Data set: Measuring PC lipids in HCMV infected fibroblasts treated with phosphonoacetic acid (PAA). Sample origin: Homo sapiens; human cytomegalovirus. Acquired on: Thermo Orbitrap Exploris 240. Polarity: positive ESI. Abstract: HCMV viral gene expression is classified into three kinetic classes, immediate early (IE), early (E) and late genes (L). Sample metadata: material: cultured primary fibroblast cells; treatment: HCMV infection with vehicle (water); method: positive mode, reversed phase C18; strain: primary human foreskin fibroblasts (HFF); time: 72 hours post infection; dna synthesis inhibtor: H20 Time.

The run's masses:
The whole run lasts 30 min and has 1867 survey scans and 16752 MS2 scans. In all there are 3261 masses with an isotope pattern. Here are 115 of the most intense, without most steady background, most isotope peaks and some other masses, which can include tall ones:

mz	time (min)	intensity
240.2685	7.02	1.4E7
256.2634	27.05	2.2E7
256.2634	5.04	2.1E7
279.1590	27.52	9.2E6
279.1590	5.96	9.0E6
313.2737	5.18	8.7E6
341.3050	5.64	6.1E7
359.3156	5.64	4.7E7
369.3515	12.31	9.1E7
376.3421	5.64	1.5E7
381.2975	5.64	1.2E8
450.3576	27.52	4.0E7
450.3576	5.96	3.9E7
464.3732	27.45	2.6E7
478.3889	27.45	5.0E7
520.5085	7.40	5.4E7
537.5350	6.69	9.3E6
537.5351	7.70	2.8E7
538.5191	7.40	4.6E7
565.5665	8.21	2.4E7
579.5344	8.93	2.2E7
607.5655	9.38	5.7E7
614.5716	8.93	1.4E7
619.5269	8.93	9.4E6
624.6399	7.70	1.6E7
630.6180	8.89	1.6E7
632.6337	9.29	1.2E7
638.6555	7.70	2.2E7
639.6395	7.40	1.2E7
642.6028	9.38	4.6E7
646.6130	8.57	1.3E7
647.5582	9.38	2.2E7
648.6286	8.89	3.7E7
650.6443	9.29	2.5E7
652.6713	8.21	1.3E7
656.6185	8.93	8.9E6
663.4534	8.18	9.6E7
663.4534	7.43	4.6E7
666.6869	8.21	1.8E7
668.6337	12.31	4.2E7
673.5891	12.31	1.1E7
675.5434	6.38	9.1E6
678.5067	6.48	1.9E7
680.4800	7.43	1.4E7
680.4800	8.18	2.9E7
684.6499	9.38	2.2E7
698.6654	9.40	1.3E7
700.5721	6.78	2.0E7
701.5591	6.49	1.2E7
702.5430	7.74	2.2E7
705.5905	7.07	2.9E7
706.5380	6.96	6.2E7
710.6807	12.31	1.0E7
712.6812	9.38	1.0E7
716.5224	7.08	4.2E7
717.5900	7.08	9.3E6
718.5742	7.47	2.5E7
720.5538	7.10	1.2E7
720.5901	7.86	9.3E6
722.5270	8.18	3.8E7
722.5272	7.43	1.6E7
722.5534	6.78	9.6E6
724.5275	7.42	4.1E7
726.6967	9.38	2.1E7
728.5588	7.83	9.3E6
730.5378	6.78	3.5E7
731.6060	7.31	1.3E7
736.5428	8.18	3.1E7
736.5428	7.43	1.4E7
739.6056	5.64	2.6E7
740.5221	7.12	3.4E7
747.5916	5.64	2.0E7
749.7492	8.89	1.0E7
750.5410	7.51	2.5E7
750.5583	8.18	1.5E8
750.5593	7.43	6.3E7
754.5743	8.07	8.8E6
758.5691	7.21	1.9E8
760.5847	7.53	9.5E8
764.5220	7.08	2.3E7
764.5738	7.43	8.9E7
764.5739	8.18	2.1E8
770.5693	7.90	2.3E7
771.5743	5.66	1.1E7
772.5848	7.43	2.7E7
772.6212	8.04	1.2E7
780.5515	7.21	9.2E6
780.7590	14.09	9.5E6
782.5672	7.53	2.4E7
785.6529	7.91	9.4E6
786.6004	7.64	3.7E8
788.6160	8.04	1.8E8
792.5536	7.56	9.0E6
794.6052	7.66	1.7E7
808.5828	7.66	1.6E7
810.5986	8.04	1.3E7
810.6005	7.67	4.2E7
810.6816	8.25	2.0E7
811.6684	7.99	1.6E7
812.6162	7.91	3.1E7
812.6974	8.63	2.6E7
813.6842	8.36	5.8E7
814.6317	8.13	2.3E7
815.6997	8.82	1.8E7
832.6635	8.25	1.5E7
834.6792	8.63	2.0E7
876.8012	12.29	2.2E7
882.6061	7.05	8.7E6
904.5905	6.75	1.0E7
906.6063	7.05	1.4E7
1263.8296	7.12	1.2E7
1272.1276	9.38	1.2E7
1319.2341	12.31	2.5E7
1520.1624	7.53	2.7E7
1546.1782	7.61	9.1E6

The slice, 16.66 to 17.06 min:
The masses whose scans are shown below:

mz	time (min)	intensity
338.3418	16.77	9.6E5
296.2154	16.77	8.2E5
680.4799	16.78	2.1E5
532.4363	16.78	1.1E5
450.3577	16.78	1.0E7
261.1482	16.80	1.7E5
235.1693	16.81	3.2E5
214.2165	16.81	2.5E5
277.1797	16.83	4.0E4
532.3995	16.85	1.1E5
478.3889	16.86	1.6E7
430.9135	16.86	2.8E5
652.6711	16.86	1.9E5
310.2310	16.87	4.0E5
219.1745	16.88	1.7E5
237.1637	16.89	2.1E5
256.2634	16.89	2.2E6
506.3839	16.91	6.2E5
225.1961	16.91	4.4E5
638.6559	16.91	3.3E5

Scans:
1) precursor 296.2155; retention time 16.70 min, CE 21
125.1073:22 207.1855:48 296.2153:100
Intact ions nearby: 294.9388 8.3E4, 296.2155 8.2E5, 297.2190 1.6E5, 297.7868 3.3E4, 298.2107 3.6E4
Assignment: Tentative formulas, best first: C16H30N3S+, score 0.89. The first would be C16H29N3S as [M+H]+. If C16H30N3S+: fragments: 207.1855 C13H23N2+, 125.1073 C7H13N2+.

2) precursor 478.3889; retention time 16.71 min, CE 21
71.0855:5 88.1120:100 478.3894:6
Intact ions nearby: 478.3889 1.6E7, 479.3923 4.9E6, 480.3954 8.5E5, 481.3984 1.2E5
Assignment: Tentative composition C29H52NO4+. (p = 0.78).
Peak formulas, by exact mass: 71.0855 C5H11+; 88.1120 C5H14N+; 478.3894 C29H52NO4+ precursor

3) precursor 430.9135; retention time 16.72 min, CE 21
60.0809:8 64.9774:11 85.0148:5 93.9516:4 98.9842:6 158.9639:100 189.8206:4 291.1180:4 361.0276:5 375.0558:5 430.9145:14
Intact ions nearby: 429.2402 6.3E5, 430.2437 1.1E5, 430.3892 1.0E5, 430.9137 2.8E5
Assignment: Likely salt cluster ion. This scan alone may not settle the call. (p = 0.78)

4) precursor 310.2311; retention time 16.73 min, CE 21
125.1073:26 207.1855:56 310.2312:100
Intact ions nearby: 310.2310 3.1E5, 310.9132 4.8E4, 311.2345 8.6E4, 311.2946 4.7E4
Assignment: Tentatively N,N'-dicyclohexylthiomorpholine-4-carboximidamide, C1CCC(N=C(NC2CCCCC2)N2CCSCC2)CC1 (C17H31N3S, [M+H]+). (p = 0.57).
Possible structures for C17H31N3S [M+H]+ (probability): N,N'-dicyclohexylthiomorpholine-4-carboximidamide, C1CCC(N=C(NC2CCCCC2)N2CCSCC2)CC1, p=0.57; not listed, p=0.43
Peak formulas, by exact mass: 125.1073 C7H13N2+ (loss of C10H19NS); 207.1855 C13H23N2+ (loss of C4H9NS); 310.2312 C17H32N3S+ precursor

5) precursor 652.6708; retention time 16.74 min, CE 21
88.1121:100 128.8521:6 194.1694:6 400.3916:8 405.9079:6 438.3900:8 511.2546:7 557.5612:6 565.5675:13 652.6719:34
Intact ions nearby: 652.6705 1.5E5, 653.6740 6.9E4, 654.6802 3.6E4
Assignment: Tentative formulas, best first: C41H86N3O2+, score 0.21.

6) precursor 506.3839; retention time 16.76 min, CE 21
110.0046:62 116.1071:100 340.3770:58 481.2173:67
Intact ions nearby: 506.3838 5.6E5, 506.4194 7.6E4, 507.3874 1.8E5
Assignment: The ion is C30H52NO5+.

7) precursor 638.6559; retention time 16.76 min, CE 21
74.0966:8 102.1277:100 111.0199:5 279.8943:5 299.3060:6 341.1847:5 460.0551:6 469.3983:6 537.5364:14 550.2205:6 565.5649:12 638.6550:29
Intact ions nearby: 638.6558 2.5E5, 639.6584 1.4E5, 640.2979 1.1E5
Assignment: Tentative formulas, best first: C40H84N3O2+, score 0.47.

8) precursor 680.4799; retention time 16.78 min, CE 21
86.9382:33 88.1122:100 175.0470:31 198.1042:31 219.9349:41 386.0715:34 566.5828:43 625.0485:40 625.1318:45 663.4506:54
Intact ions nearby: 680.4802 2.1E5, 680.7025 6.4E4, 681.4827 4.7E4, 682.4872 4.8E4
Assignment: The ion is C42H67NO4P+. This ion alone may not settle the call. Much of the strong signal is not assigned to this ion.

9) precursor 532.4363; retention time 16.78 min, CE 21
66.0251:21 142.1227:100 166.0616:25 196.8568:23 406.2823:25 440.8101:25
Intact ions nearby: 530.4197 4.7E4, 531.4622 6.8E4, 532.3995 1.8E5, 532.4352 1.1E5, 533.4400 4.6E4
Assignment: Tentative formulas, best first: C33H58NO4+, score 0.13. The spectrum may be mixed.

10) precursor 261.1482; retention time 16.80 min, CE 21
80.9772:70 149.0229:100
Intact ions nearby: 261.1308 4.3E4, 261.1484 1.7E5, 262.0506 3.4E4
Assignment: Tentative composition C16H21O3+. This ion alone may not settle the call. (p = 0.89).
Peak formulas, by exact mass: 149.0229 C8H5O3+ (loss of C8H16)

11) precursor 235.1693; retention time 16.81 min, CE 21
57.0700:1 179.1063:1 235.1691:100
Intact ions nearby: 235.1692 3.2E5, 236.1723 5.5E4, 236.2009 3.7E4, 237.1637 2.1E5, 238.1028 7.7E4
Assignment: Tentatively 3,5-Ditert-butyl-4-hydroxybenzaldehyde, CC(C)(C)c1cc(C=O)cc(C(C)(C)C)c1O or a related isomer (C15H22O2, [M+H]+). (p = 0.59).
Possible structures for C15H22O2 [M+H]+ (probability): 3,5-Ditert-butyl-4-hydroxybenzaldehyde, CC(C)(C)c1cc(C=O)cc(C(C)(C)C)c1O, p=0.44; 3,5-Di-tert-butylsalicylaldehyde, CC(C)(C)c1cc(C=O)c(O)c(C(C)(C)C)c1, p=0.06; not listed, p=0.50
Peak formulas, by exact mass: 57.0700 C4H9+ (loss of C11H14O2); 179.1063 C11H15O2+ (loss of C4H8); 235.1691 C15H23O2+ precursor

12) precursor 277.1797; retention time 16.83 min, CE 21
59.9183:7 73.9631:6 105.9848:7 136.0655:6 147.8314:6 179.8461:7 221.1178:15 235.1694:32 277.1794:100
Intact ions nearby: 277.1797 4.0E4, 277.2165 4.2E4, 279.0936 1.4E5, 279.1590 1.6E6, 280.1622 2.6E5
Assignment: Tentative composition C17H25O3+. (p = 0.85) The spectrum may be mixed.
Peak formulas, by exact mass: 221.1178 C13H17O3+ (loss of C4H8); 235.1694 C15H23O2+ (loss of C2H2O); 277.1794 C17H25O3+ precursor

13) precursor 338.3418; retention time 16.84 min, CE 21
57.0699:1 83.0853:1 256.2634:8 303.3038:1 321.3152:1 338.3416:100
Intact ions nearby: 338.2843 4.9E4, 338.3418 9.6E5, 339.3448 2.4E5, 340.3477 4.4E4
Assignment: Likely formula C22H43NO ([M+H]+, ion C22H44NO+). (p = 0.75).
Possible structures for C22H43NO [M+H]+ (probability): N-cyclohexylhexadecanamide, CCCCCCCCCCCCCCCC(=O)NC1CCCCC1, p=0.11; not listed, p=0.89
Peak formulas, by exact mass: 57.0699 C4H9+; 83.0853 C6H11+; 256.2634 C16H34NO+ (loss of C6H10); 303.3038 C22H39+ (loss of H2O + NH3); 321.3152 C22H41O+ (loss of NH3); 338.3416 C22H44NO+ precursor

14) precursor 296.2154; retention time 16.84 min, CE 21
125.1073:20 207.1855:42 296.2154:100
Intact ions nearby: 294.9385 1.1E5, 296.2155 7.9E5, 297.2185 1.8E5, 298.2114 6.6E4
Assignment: Tentative formulas, best first: C16H30N3S+, score 0.85. If C16H30N3S+: fragment formulas: 207.1855 C13H23N2+, 125.1073 C7H13N2+.

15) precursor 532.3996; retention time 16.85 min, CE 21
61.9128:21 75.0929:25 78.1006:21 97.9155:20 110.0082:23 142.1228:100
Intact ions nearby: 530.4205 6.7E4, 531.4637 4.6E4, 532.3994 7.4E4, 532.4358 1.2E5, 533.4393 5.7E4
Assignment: Tentative composition C32H54NO5+. (p = 0.51) The spectrum may be mixed.
Peak formulas, by exact mass: 110.0082 CH4NO5+; 142.1228 C8H16NO+

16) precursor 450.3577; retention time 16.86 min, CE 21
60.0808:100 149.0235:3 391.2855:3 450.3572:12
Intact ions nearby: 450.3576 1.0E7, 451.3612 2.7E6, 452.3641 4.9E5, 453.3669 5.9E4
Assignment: The ion is C27H48NO4+. (p = 0.97).
Peak formulas, by exact mass: 60.0808 C3H10N+; 450.3572 C27H48NO4+ precursor

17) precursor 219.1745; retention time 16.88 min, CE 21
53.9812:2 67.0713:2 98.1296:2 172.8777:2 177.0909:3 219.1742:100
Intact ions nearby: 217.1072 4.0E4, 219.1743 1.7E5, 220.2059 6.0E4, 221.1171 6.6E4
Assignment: Tentative composition C15H23O+. This scan alone may not settle the call.

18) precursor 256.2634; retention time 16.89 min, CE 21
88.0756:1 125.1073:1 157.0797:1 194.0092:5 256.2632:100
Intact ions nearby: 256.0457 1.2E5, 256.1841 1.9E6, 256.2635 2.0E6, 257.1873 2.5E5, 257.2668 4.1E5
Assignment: The ion is C16H34NO+. Possibly formed in the source. The spectrum may be mixed.

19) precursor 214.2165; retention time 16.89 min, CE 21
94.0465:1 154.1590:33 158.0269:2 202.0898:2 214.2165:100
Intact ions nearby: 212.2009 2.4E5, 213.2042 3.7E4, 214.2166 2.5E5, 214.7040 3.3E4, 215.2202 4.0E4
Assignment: The ion is C13H28NO+. (p = 0.94).
Peak formulas, by exact mass: 154.1590 C10H20N+ (loss of C3H8O); 214.2165 C13H28NO+ precursor

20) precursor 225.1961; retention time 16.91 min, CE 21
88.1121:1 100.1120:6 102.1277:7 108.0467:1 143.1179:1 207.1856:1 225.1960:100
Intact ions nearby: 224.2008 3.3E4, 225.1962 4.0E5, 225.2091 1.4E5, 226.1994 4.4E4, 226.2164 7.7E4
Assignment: Dicyclohexylurea, O=C(NC1CCCCC1)NC1CCCCC1; C13H24N2O, [M+H]+. No standard was run. (p = 0.92). Likely class: Organic carbonic acids and derivatives.
Possible structures for C13H24N2O [M+H]+ (probability): Dicyclohexylurea, O=C(NC1CCCCC1)NC1CCCCC1, p=0.92; not listed, p=0.08
Peak formulas, by exact mass: 88.1121 C5H14N+ (loss of C8H11NO); 100.1120 C6H14N+ (piece *NC1CCCCC1); 102.1277 C6H16N+ (loss of C7H9NO); 143.1179 C7H15N2O+ (piece *NC(=O)NC1CCCCC1); 207.1856 C13H23N2+ (loss of H2O); 225.1960 C13H25N2O+ precursor

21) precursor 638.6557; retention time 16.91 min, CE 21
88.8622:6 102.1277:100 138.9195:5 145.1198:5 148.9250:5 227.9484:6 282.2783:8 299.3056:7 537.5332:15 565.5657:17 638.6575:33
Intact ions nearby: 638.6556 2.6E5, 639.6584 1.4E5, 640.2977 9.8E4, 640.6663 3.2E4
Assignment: Tentative formulas, best first: C40H84N3O2+, score 0.45.

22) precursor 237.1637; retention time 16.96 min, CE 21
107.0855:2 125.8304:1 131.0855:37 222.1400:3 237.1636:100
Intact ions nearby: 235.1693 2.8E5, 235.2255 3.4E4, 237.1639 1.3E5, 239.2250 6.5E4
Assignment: The ion is C18H21+. (p = 0.99).
Possible structures (probability): 1,1-bis(3,5-dimethylphenyl)ethanol, Cc1cc(C)cc(C(C)(O)c2cc(C)cc(C)c2)c1 as [M+H-H2O]+, p=0.08; 4-[1-(3,4-dimethylphenyl)ethenyl]-1,2-dimethylbenzene, C=C(c1ccc(C)c(C)c1)c1ccc(C)c(C)c1 as [M+H]+, p=0.05; 1-[1-(3,5-dimethylphenyl)ethenyl]-3,5-dimethylbenzene, C=C(c1cc(C)cc(C)c1)c1cc(C)cc(C)c1 as [M+H]+, p=0.04; 1,1-bis(2,5-dimethylphenyl)ethanol, Cc1ccc(C)c(C(C)(O)c2cc(C)ccc2C)c1 as [M+H-H2O]+, p=0.03; not listed, p=0.80
Peak formulas, by exact mass: 107.0855 C8H11+ (loss of C10H10); 131.0855 C10H11+ (loss of C8H10); 237.1636 C18H21+ precursor

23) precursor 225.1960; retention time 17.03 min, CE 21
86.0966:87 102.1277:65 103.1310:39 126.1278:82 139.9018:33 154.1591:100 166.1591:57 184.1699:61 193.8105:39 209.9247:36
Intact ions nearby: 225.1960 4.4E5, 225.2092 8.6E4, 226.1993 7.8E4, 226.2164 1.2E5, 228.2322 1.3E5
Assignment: Tentative composition C13H25N2O+. (p = 0.76).
Peak formulas, by exact mass: 86.0966 C5H12N+ (loss of C8H13NO); 102.1277 C6H16N+ (loss of C7H9NO); 126.1278 C8H16N+ (loss of C5H9NO); 154.1591 C10H20N+ (loss of C3H5NO); 166.1591 C11H20N+ (loss of C2H5NO); 184.1699 C11H22NO+ (loss of C2H3N)

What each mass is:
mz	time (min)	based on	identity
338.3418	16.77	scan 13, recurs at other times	probably C22H43NO [M+H]+ (perhaps background, or a peak's tail)
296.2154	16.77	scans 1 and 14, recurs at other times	not assigned (perhaps background, or a peak's tail)
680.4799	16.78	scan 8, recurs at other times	probably C42H67NO4P+ (the spectrum may be mixed) (perhaps background, or a peak's tail)
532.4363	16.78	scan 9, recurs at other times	not assigned (perhaps background, or a peak's tail)
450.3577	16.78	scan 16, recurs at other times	C27H48NO4+ (perhaps background, or a peak's tail)
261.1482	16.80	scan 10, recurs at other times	tentatively C16H21O3+ (perhaps background, or a peak's tail)
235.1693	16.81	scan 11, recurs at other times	tentatively 3,5-Ditert-butyl-4-hydroxybenzaldehyde or an isomer, C15H22O2 [M+H]+, usually a lab contaminant (perhaps background, or a peak's tail)
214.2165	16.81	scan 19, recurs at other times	C13H28NO+ (perhaps background, or a peak's tail)
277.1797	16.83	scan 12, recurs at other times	tentatively C17H25O3+ (the spectrum may be mixed) (perhaps background, or a peak's tail)
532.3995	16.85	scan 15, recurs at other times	tentatively C32H54NO5+ (the spectrum may be mixed) (perhaps background, or a peak's tail)
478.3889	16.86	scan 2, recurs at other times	tentatively C29H52NO4+ (perhaps background, or a peak's tail)
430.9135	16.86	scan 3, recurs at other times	probably a salt cluster ion (perhaps background, or a peak's tail)
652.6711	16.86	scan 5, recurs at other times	not assigned (perhaps background, or a peak's tail)
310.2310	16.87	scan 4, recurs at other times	tentatively N,N'-dicyclohexylthiomorpholine-4-carboximidamide, C17H31N3S [M+H]+ (perhaps background, or a peak's tail)
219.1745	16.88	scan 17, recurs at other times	tentatively C15H23O+ (perhaps background, or a peak's tail)
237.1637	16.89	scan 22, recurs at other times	C18H21+ (perhaps background, or a peak's tail)
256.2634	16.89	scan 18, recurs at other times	probably C16H34NO+ (the spectrum may be mixed) (perhaps background, or a peak's tail)
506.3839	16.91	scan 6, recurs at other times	probably C30H52NO5+ (perhaps background, or a peak's tail)
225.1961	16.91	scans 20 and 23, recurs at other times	Dicyclohexylurea, C13H24N2O [M+H]+, usually a lab contaminant (perhaps background, or a peak's tail)
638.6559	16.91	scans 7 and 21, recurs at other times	not assigned (perhaps background, or a peak's tail)